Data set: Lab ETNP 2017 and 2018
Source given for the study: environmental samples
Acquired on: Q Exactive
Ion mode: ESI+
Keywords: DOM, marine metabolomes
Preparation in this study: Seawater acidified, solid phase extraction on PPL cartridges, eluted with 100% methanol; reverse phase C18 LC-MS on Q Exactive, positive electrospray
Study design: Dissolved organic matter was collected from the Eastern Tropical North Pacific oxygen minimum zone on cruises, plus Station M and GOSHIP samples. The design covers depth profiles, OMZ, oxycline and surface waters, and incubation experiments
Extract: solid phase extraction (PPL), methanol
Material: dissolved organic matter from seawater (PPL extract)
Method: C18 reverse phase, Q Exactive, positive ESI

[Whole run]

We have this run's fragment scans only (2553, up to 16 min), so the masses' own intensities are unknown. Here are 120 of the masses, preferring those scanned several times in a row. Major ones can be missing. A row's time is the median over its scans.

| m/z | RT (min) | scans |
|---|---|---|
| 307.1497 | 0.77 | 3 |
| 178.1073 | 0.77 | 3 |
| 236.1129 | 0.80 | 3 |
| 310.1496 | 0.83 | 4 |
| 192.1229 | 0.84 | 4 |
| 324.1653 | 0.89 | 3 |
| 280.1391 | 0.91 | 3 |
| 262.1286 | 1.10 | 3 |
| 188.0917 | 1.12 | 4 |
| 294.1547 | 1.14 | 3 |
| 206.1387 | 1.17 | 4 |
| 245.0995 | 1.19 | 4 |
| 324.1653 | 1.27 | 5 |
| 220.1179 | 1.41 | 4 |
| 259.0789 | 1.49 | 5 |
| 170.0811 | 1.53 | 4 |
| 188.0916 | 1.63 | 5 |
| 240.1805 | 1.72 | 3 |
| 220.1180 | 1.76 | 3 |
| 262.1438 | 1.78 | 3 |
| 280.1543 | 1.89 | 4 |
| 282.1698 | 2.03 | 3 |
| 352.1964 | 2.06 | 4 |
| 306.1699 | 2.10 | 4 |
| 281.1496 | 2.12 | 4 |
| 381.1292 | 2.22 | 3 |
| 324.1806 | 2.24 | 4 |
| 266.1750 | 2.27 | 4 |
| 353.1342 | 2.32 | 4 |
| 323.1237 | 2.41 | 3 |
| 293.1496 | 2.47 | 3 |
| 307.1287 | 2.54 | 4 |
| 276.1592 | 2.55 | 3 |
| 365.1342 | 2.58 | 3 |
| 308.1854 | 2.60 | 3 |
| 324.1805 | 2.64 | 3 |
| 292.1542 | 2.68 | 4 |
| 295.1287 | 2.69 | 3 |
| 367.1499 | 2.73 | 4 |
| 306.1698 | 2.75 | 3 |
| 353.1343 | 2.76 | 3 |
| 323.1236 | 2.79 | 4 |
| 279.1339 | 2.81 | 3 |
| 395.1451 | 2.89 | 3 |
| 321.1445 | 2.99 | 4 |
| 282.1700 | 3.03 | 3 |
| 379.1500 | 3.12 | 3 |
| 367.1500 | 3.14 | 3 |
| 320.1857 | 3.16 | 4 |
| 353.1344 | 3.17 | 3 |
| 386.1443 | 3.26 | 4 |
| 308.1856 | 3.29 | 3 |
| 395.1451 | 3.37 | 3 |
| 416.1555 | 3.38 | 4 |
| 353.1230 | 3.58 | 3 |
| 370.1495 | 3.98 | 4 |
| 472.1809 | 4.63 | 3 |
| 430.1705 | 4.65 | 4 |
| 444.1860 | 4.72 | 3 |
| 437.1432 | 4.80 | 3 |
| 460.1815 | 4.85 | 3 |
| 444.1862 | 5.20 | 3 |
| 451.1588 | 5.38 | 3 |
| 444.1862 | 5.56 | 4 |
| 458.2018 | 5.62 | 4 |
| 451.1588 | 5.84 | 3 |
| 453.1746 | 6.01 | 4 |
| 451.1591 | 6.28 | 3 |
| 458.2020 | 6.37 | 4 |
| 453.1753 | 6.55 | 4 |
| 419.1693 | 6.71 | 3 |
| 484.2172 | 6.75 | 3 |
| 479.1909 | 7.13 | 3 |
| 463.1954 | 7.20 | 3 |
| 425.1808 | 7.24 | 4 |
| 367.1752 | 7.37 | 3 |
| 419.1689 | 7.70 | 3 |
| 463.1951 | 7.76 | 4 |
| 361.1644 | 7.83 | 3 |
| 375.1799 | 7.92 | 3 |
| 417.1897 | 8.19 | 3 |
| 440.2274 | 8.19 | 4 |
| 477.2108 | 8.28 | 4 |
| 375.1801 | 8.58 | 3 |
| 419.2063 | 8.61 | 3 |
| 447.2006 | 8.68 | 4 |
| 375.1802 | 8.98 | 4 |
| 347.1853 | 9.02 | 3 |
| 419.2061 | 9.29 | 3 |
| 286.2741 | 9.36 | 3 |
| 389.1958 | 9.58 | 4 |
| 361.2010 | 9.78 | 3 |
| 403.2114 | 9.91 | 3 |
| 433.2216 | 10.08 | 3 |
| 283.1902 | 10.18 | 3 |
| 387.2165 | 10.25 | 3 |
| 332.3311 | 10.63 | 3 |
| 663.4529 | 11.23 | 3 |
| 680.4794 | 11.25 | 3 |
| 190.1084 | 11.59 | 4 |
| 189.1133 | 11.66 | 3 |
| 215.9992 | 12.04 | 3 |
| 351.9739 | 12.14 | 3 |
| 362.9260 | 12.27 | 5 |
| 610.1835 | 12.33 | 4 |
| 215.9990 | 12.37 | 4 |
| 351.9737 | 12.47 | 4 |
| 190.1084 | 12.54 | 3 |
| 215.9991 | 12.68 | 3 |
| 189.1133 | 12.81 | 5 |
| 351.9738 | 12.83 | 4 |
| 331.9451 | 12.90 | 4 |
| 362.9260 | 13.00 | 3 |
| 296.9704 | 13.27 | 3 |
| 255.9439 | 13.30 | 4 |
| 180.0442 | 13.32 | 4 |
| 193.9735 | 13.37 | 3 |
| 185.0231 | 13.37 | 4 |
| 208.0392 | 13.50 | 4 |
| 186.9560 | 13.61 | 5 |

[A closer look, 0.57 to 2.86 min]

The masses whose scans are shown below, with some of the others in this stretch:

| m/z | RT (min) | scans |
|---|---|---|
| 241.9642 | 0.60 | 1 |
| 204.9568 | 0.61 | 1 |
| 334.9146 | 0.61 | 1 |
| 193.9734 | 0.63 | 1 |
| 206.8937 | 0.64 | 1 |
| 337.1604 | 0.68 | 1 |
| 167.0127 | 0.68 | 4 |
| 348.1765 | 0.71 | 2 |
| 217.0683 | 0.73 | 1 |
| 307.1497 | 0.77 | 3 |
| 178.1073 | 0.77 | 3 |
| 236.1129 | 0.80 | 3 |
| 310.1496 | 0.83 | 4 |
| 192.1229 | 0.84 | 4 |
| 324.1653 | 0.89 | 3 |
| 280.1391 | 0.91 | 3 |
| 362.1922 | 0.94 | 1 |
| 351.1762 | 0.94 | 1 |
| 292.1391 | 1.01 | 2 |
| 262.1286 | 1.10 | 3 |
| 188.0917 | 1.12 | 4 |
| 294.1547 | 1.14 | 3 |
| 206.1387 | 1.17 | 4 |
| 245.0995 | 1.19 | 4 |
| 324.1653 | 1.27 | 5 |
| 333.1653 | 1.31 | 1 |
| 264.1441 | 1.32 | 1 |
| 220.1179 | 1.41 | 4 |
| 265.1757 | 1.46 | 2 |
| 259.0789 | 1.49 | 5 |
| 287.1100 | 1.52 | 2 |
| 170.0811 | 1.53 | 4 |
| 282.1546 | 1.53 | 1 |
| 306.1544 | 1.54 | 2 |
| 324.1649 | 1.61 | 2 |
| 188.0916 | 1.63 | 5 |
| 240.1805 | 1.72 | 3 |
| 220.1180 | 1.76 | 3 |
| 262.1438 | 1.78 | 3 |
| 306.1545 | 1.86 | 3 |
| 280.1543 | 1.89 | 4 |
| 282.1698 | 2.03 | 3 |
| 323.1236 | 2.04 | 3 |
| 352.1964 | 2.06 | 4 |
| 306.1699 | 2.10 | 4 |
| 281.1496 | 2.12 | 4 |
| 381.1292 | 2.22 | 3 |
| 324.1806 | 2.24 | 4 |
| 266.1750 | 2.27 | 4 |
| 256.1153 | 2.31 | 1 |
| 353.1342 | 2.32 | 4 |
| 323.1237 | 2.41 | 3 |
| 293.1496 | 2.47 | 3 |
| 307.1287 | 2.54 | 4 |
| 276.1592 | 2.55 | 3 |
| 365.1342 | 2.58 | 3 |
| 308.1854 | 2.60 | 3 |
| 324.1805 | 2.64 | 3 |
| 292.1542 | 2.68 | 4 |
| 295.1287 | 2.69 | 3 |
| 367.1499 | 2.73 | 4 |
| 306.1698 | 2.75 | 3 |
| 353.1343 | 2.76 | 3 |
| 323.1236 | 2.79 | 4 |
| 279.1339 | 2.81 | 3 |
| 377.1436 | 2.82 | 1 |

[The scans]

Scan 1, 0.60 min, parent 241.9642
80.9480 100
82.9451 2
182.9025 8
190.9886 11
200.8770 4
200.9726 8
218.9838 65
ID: Reads as inorganic or metal-containing ion.

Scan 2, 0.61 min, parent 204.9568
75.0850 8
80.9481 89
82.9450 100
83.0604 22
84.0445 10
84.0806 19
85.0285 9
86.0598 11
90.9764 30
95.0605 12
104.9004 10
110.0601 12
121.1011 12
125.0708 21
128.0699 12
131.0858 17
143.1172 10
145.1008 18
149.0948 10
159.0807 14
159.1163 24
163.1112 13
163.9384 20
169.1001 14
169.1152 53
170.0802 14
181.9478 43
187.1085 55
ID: Reads as inorganic or metal-containing ion. This scan alone may not settle the call.

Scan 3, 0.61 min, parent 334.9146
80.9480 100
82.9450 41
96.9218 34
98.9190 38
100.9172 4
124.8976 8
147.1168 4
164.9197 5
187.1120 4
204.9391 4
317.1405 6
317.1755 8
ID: Reads as inorganic or metal-containing ion.

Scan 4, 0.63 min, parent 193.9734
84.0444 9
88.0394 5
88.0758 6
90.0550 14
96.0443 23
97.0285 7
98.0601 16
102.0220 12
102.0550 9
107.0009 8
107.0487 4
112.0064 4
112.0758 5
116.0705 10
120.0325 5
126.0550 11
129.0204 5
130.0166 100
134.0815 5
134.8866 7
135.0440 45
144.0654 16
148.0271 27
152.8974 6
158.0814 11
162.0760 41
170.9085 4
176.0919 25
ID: Reads as inorganic or metal-containing ion. This scan alone may not settle the call.

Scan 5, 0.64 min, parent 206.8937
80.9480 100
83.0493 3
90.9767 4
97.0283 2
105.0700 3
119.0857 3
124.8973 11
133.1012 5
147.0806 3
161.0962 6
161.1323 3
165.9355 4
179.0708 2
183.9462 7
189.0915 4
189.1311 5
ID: Reads as salt cluster ion (CHO2Cl2Na4+).

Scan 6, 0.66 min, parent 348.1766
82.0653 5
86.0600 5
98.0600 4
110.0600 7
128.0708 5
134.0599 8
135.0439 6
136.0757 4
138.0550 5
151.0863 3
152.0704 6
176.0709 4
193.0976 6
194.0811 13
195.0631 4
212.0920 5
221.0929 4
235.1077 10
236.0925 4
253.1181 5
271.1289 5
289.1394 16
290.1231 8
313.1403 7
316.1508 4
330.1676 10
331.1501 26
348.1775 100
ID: Ion formula probably C14H26N3O7+.
Peak formulas, by exact mass: 348.1775: C14H26N3O7+ precursor; 331.1501: C14H23N2O7+ (loss of NH3); 316.1508: C13H22N3O6+ (loss of CH4O); 313.1403: C14H21N2O6+ (loss of H2O + NH3); 290.1231: C12H20NO7+ (loss of C2H6N2); 289.1394: C12H21N2O6+ (loss of C2H5NO); 271.1289: C12H19N2O5+ (loss of C2H7NO2); 253.1181: C12H17N2O4+; 236.0925: C12H14NO4+; 235.1077: C12H15N2O3+; 221.0929: C11H13N2O3+; 212.0920: C10H14NO4+; 176.0709: C10H10NO2+; 152.0704: C8H10NO2+; 151.0863: C8H11N2O+; 138.0550: C7H8NO2+; 136.0757: C8H10NO+; 135.0439: C8H7O2+; 134.0599: C8H8NO+; 128.0708: C6H10NO2+; 110.0600: C6H8NO+; 98.0600: C5H8NO+; 86.0600: C4H8NO+; 82.0653: C5H8N+

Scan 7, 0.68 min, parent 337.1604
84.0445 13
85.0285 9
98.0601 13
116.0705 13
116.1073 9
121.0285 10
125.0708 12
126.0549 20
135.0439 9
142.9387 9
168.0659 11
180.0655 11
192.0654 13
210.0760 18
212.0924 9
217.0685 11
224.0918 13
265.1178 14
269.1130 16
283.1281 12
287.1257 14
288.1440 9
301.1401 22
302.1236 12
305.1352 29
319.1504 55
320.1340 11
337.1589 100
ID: Ion C13H25N2O8+, likely [M+H]+ of C13H24N2O8; structure open.
Peak formulas, by exact mass: 337.1589: C13H25N2O8+ precursor; 320.1340: C13H22NO8+ (loss of NH3); 319.1504: C13H23N2O7+ (loss of H2O); 305.1352: C12H21N2O7+ (loss of CH4O); 302.1236: C13H20NO7+ (loss of H2O + NH3); 301.1401: C13H21N2O6+ (loss of 2 H2O); 283.1281: C13H19N2O5+ (loss of 3 H2O); 269.1130: C12H17N2O5+; 265.1178: C13H17N2O4+; 224.0918: C11H14NO4+; 212.0924: C10H14NO4+; 210.0760: C10H12NO4+; 192.0654: C10H10NO3+; 180.0655: C9H10NO3+; 168.0659: C8H10NO3+; 135.0439: C8H7O2+; 126.0549: C6H8NO2+; 125.0708: C6H9N2O+; 121.0285: C7H5O2+; 116.1073: C6H14NO+; 116.0705: C5H10NO2+; 98.0601: C5H8NO+; 85.0285: C4H5O2+; 84.0445: C4H6NO+

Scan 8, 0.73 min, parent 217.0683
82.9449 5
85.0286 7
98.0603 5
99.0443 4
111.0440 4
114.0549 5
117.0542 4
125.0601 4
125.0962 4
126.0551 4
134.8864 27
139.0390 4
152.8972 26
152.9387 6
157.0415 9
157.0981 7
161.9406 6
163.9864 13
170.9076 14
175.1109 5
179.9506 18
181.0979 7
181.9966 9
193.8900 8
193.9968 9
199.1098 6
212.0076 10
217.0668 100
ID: Ion formula probably C7H14NaO6+. This scan alone may not settle the call.

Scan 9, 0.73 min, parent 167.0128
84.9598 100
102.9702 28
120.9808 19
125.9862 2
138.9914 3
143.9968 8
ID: Reads as inorganic or metal-containing ion.

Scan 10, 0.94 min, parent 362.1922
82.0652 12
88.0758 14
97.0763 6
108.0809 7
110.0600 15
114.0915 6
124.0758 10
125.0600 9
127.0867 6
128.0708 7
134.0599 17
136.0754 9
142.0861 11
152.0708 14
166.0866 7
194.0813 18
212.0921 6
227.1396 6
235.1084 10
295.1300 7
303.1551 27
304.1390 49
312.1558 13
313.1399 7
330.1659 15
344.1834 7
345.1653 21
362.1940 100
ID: Ion C15H28N3O7+, likely [M+H]+ of C15H27N3O7; structure open.
Peak formulas, by exact mass: 362.1940: C15H28N3O7+ precursor; 345.1653: C15H25N2O7+ (loss of NH3); 330.1659: C14H24N3O6+ (loss of CH4O); 313.1399: C14H21N2O6+; 312.1558: C14H22N3O5+; 304.1390: C13H22NO7+ (loss of C2H6N2); 303.1551: C13H23N2O6+ (loss of C2H5NO); 235.1084: C12H15N2O3+; 227.1396: C11H19N2O3+; 212.0921: C10H14NO4+; 194.0813: C10H12NO3+; 166.0866: C9H12NO2+; 152.0708: C8H10NO2+; 142.0861: C7H12NO2+; 136.0754: C8H10NO+; 134.0599: C8H8NO+; 128.0708: C6H10NO2+; 127.0867: C6H11N2O+; 125.0600: C7H9O2+; 124.0758: C7H10NO+; 114.0915: C6H12NO+; 110.0600: C6H8NO+; 108.0809: C7H10N+; 97.0763: C5H9N2+; 88.0758: C4H10NO+; 82.0652: C5H8N+

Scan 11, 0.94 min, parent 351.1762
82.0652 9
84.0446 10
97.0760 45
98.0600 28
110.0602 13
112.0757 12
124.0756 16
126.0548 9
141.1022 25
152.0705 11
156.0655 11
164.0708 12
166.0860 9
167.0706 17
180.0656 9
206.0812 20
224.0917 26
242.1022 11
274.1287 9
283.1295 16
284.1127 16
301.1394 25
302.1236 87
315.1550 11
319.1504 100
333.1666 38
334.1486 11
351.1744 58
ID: Ion C14H27N2O8+, likely [M+H]+ of C14H26N2O8; structure open. Class: Organooxygen compounds.
Peak formulas, by exact mass: 351.1744: C14H27N2O8+ precursor; 334.1486: C14H24NO8+ (loss of NH3); 333.1666: C14H25N2O7+ (loss of H2O); 319.1504: C13H23N2O7+ (loss of CH4O); 315.1550: C14H23N2O6+ (loss of 2 H2O); 302.1236: C13H20NO7+; 301.1394: C13H21N2O6+; 284.1127: C13H18NO6+; 283.1295: C13H19N2O5+; 274.1287: C12H20NO6+ (loss of C2H7NO2); 242.1022: C11H16NO5+; 224.0917: C11H14NO4+; 206.0812: C11H12NO3+; 180.0656: C9H10NO3+; 167.0706: C9H11O3+; 166.0860: C9H12NO2+; 164.0708: C9H10NO2+; 156.0655: C7H10NO3+; 152.0705: C8H10NO2+; 141.1022: C7H13N2O+; 126.0548: C6H8NO2+; 124.0756: C7H10NO+; 112.0757: C6H10NO+; 110.0602: C6H8NO+; 98.0600: C5H8NO+; 97.0760: C5H9N2+; 84.0446: C4H6NO+; 82.0652: C5H8N+

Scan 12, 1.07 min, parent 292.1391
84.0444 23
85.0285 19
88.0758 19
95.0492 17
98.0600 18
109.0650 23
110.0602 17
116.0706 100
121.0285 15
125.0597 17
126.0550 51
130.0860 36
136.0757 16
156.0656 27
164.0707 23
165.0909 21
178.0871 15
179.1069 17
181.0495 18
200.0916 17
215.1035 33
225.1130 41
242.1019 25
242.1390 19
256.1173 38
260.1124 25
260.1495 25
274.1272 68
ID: Ion C12H22NO7+, likely [M+H]+ of C12H21NO7; structure open.
Peak formulas, by exact mass: 260.1124: C11H18NO6+ (loss of CH4O); 256.1173: C12H18NO5+ (loss of 2 H2O); 242.1019: C11H16NO5+; 200.0916: C9H14NO4+ (loss of C3H8O3); 181.0495: C9H9O4+; 179.1069: C11H15O2+; 178.0871: C10H12NO2+; 165.0909: C10H13O2+; 164.0707: C9H10NO2+; 156.0656: C7H10NO3+; 136.0757: C8H10NO+; 130.0860: C6H12NO2+; 126.0550: C6H8NO2+; 125.0597: C7H9O2+; 121.0285: C7H5O2+; 116.0706: C5H10NO2+; 110.0602: C6H8NO+; 109.0650: C7H9O+; 98.0600: C5H8NO+; 95.0492: C6H7O+; 88.0758: C4H10NO+; 85.0285: C4H5O2+; 84.0444: C4H6NO+

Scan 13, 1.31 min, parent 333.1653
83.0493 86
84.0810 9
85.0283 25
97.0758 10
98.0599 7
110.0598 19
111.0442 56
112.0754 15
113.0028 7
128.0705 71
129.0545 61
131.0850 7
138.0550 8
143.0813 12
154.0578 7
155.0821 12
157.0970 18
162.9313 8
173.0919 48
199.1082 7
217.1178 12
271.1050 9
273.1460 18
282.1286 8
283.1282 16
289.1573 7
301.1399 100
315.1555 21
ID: Ion C14H25N2O7+, likely [M+H]+ of C14H24N2O7; structure open.
Peak formulas, by exact mass: 315.1555: C14H23N2O6+ (loss of H2O); 301.1399: C13H21N2O6+ (loss of CH4O); 283.1282: C13H19N2O5+; 217.1178: C9H17N2O4+; 199.1082: C9H15N2O3+; 173.0919: C7H13N2O3+; 157.0970: C7H13N2O2+; 155.0821: C7H11N2O2+; 143.0813: C6H11N2O2+; 138.0550: C7H8NO2+; 131.0850: C10H11+; 129.0545: C6H9O3+; 128.0705: C6H10NO2+; 112.0754: C6H10NO+; 111.0442: C6H7O2+; 110.0598: C6H8NO+; 98.0599: C5H8NO+; 97.0758: C5H9N2+; 85.0283: C4H5O2+; 84.0810: C5H10N+; 83.0493: C5H7O+

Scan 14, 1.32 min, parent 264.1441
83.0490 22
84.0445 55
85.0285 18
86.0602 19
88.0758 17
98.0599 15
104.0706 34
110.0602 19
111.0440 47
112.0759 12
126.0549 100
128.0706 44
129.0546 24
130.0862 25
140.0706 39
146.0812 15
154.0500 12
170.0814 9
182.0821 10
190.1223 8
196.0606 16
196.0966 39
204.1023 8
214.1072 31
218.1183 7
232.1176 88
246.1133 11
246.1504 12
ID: Ion formula probably C11H22NO6+.
Peak formulas, by exact mass: 232.1176: C10H18NO5+ (loss of CH4O); 214.1072: C10H16NO4+; 196.0966: C10H14NO3+; 182.0821: C9H12NO3+; 170.0814: C8H12NO3+; 146.0812: C6H12NO3+; 140.0706: C7H10NO2+; 130.0862: C6H12NO2+; 129.0546: C6H9O3+; 128.0706: C6H10NO2+; 126.0549: C6H8NO2+; 112.0759: C6H10NO+; 111.0440: C6H7O2+; 110.0602: C6H8NO+; 104.0706: C4H10NO2+; 98.0599: C5H8NO+; 88.0758: C4H10NO+; 86.0602: C4H8NO+; 85.0285: C4H5O2+; 84.0445: C4H6NO+; 83.0490: C5H7O+

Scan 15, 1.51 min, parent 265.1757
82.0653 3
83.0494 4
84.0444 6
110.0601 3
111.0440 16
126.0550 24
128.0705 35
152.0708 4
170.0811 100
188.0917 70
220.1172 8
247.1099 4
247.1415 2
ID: Ion C11H25N2O5+, likely [M+NH4]+ of C11H21NO5; structure open.
Peak formulas, by exact mass: 220.1172: C9H18NO5+ (loss of C2H7N); 188.0917: C8H14NO4+; 170.0811: C8H12NO3+; 128.0705: C6H10NO2+; 126.0550: C6H8NO2+; 111.0440: C6H7O2+; 84.0444: C4H6NO+; 83.0494: C5H7O+

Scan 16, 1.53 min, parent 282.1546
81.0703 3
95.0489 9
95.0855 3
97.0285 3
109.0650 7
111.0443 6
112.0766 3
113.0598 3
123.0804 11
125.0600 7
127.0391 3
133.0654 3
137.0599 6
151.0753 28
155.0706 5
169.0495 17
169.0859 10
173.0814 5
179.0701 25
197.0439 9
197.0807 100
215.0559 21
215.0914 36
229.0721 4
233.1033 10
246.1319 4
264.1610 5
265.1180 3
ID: Ion formula probably C11H24NO7+.
Peak formulas, by exact mass: 215.0914: C10H15O5+; 197.0807: C10H13O4+; 179.0701: C10H11O3+; 173.0814: C8H13O4+; 169.0859: C9H13O3+; 169.0495: C8H9O4+; 155.0706: C8H11O3+; 151.0753: C9H11O2+; 137.0599: C8H9O2+; 125.0600: C7H9O2+; 123.0804: C8H11O+; 111.0443: C6H7O2+; 109.0650: C7H9O+; 95.0489: C6H7O+

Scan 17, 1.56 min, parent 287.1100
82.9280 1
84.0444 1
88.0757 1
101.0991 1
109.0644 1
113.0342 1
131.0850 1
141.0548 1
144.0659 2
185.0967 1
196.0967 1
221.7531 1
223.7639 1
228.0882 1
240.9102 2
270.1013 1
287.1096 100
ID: Ion formula probably C11H20NaO7+. Another ion of the same compound would help confirm this.

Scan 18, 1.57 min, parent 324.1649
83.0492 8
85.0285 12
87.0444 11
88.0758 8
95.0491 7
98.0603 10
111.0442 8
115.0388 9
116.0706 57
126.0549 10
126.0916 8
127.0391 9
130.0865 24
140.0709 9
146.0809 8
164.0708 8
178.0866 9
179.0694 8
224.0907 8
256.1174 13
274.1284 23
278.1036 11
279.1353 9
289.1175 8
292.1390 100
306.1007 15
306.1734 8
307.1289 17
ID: Ion C13H26NO8+, likely [M+H]+ of C13H25NO8; structure open. This scan alone may not settle the call.
Peak formulas, by exact mass: 292.1390: C12H22NO7+ (loss of CH4O); 274.1284: C12H20NO6+; 256.1174: C12H18NO5+; 179.0694: C10H11O3+; 178.0866: C10H12NO2+; 164.0708: C9H10NO2+; 146.0809: C6H12NO3+; 140.0709: C7H10NO2+; 130.0865: C6H12NO2+; 127.0391: C6H7O3+; 126.0916: C7H12NO+; 126.0549: C6H8NO2+; 116.0706: C5H10NO2+; 115.0388: C5H7O3+; 111.0442: C6H7O2+; 98.0603: C5H8NO+; 95.0491: C6H7O+; 88.0758: C4H10NO+; 87.0444: C4H7O2+; 85.0285: C4H5O2+; 83.0492: C5H7O+

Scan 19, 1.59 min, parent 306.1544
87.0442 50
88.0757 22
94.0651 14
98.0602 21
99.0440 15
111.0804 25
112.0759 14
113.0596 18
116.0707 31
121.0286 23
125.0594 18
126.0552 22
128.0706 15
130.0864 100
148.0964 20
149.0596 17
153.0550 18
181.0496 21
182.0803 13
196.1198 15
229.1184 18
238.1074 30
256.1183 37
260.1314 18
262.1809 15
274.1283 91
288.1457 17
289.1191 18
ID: Ion formula probably C13H24NO7+.
Peak formulas, by exact mass: 274.1283: C12H20NO6+ (loss of CH4O); 256.1183: C12H18NO5+; 238.1074: C12H16NO4+; 153.0550: C8H9O3+; 149.0596: C9H9O2+; 148.0964: C6H14NO3+; 130.0864: C6H12NO2+; 128.0706: C6H10NO2+; 126.0552: C6H8NO2+; 125.0594: C7H9O2+; 121.0286: C7H5O2+; 116.0707: C5H10NO2+; 113.0596: C6H9O2+; 112.0759: C6H10NO+; 111.0804: C7H11O+; 99.0440: C5H7O2+; 98.0602: C5H8NO+; 94.0651: C6H8N+; 88.0757: C4H10NO+; 87.0442: C4H7O2+

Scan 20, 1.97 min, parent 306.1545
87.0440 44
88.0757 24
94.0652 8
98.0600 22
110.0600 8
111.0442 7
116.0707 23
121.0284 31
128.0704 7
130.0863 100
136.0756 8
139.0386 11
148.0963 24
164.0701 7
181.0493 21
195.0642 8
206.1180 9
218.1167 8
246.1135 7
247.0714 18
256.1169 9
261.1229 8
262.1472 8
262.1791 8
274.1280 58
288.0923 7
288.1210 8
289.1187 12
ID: Ion formula probably C13H24NO7+.
Peak formulas, by exact mass: 274.1280: C12H20NO6+ (loss of CH4O); 206.1180: C12H16NO2+; 164.0701: C9H10NO2+; 148.0963: C6H14NO3+; 139.0386: C7H7O3+; 136.0756: C8H10NO+; 130.0863: C6H12NO2+; 128.0704: C6H10NO2+; 121.0284: C7H5O2+; 116.0707: C5H10NO2+; 111.0442: C6H7O2+; 110.0600: C6H8NO+; 98.0600: C5H8NO+; 94.0652: C6H8N+; 88.0757: C4H10NO+; 87.0440: C4H7O2+

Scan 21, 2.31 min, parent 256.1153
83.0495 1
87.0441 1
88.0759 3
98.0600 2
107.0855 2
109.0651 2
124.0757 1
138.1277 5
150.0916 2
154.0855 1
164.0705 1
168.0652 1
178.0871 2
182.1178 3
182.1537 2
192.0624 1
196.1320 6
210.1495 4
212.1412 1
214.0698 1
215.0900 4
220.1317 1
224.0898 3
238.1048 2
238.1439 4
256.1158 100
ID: Ion C10H19NNaO5+, likely [M+Na]+ of C10H19NO5; structure open. Another ion of the same compound would help confirm this.
Peak formulas, by exact mass: 256.1158: C10H19NNaO5+ precursor; 238.1048: C10H17NNaO4+ (loss of H2O); 224.0898: C9H15NNaO4+ (loss of CH4O); 182.1178: C10H16NO2+; 178.0871: C10H12NO2+; 168.0652: C8H10NO3+; 164.0705: C9H10NO2+; 154.0855: C8H12NO2+; 150.0916: C9H12NO+; 138.1277: C9H16N+; 124.0757: C7H10NO+; 109.0651: C7H9O+; 107.0855: C8H11+; 98.0600: C5H8NO+; 88.0759: C4H10NO+; 87.0441: C4H7O2+; 83.0495: C5H7O+

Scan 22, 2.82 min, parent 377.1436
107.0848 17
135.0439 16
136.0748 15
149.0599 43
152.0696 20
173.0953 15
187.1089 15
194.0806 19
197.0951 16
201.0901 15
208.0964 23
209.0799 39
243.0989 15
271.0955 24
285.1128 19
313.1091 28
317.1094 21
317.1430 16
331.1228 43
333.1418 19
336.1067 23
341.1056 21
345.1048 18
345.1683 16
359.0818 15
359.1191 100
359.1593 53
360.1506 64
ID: No annotation.

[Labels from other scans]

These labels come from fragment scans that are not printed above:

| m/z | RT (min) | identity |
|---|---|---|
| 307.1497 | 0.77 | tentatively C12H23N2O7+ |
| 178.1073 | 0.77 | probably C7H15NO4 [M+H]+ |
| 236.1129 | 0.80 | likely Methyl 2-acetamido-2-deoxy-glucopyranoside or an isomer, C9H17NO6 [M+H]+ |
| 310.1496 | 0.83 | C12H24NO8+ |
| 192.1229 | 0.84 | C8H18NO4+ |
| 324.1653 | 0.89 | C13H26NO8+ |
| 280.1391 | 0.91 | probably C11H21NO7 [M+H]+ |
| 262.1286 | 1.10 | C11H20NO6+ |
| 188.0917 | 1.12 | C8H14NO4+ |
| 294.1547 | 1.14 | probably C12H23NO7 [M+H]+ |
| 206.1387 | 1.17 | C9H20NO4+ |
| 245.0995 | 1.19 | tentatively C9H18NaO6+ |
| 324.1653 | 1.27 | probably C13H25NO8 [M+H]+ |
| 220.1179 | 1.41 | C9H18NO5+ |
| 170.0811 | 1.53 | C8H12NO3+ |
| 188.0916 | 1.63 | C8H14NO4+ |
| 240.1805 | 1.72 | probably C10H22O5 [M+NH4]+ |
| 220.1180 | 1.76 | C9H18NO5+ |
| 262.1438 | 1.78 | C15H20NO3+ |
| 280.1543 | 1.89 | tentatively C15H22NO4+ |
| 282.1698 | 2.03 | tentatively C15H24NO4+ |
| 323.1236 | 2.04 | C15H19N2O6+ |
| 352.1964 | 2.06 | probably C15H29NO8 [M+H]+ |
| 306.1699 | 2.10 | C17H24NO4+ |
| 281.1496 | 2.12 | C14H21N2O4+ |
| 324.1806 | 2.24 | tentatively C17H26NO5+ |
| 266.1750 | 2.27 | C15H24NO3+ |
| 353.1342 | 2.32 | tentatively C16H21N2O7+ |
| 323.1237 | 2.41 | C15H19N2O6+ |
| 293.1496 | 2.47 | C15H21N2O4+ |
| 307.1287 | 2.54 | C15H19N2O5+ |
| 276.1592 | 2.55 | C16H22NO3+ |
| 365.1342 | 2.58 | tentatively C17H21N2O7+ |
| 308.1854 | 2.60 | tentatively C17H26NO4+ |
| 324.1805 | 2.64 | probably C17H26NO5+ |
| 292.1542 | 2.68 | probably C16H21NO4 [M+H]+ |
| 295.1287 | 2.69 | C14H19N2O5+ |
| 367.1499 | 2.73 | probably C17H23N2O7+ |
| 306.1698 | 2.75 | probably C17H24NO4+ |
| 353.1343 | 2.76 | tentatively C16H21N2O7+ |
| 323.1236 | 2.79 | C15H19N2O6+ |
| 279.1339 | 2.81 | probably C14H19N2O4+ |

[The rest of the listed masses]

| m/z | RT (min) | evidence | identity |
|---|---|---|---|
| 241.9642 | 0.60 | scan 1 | probably an inorganic or metal-containing ion |
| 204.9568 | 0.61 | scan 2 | probably an inorganic or metal-containing ion |
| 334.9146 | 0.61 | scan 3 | probably an inorganic or metal-containing ion |
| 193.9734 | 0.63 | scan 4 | probably an inorganic or metal-containing ion |
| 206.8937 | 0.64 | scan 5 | probably a salt cluster ion |
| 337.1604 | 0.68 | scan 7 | probably C13H24N2O8 [M+H]+ |
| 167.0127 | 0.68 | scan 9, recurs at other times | probably an inorganic or metal-containing ion (perhaps background, or a peak's tail) |
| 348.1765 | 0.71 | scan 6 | tentatively C14H26N3O7+ |
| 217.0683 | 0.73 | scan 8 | tentatively C7H14NaO6+ |
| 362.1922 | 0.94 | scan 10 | probably C15H27N3O7 [M+H]+ |
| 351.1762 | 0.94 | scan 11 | probably C14H26N2O8 [M+H]+ |
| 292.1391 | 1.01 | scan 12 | probably C12H21NO7 [M+H]+ |
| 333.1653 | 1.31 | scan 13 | probably C14H24N2O7 [M+H]+ |
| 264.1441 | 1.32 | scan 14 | tentatively C11H22NO6+ |
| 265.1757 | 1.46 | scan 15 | probably C11H21NO5 [M+NH4]+ |
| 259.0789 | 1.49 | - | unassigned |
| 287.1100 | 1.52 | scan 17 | tentatively C11H20NaO7+ |
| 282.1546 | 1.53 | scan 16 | tentatively C11H24NO7+ |
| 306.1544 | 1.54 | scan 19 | tentatively C13H24NO7+ |
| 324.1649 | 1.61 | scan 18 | probably C13H25NO8 [M+H]+ |
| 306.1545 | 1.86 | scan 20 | tentatively C13H24NO7+ |
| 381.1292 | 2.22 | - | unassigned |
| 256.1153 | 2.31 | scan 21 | probably C10H19NO5 [M+Na]+ |
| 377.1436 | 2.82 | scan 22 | unassigned |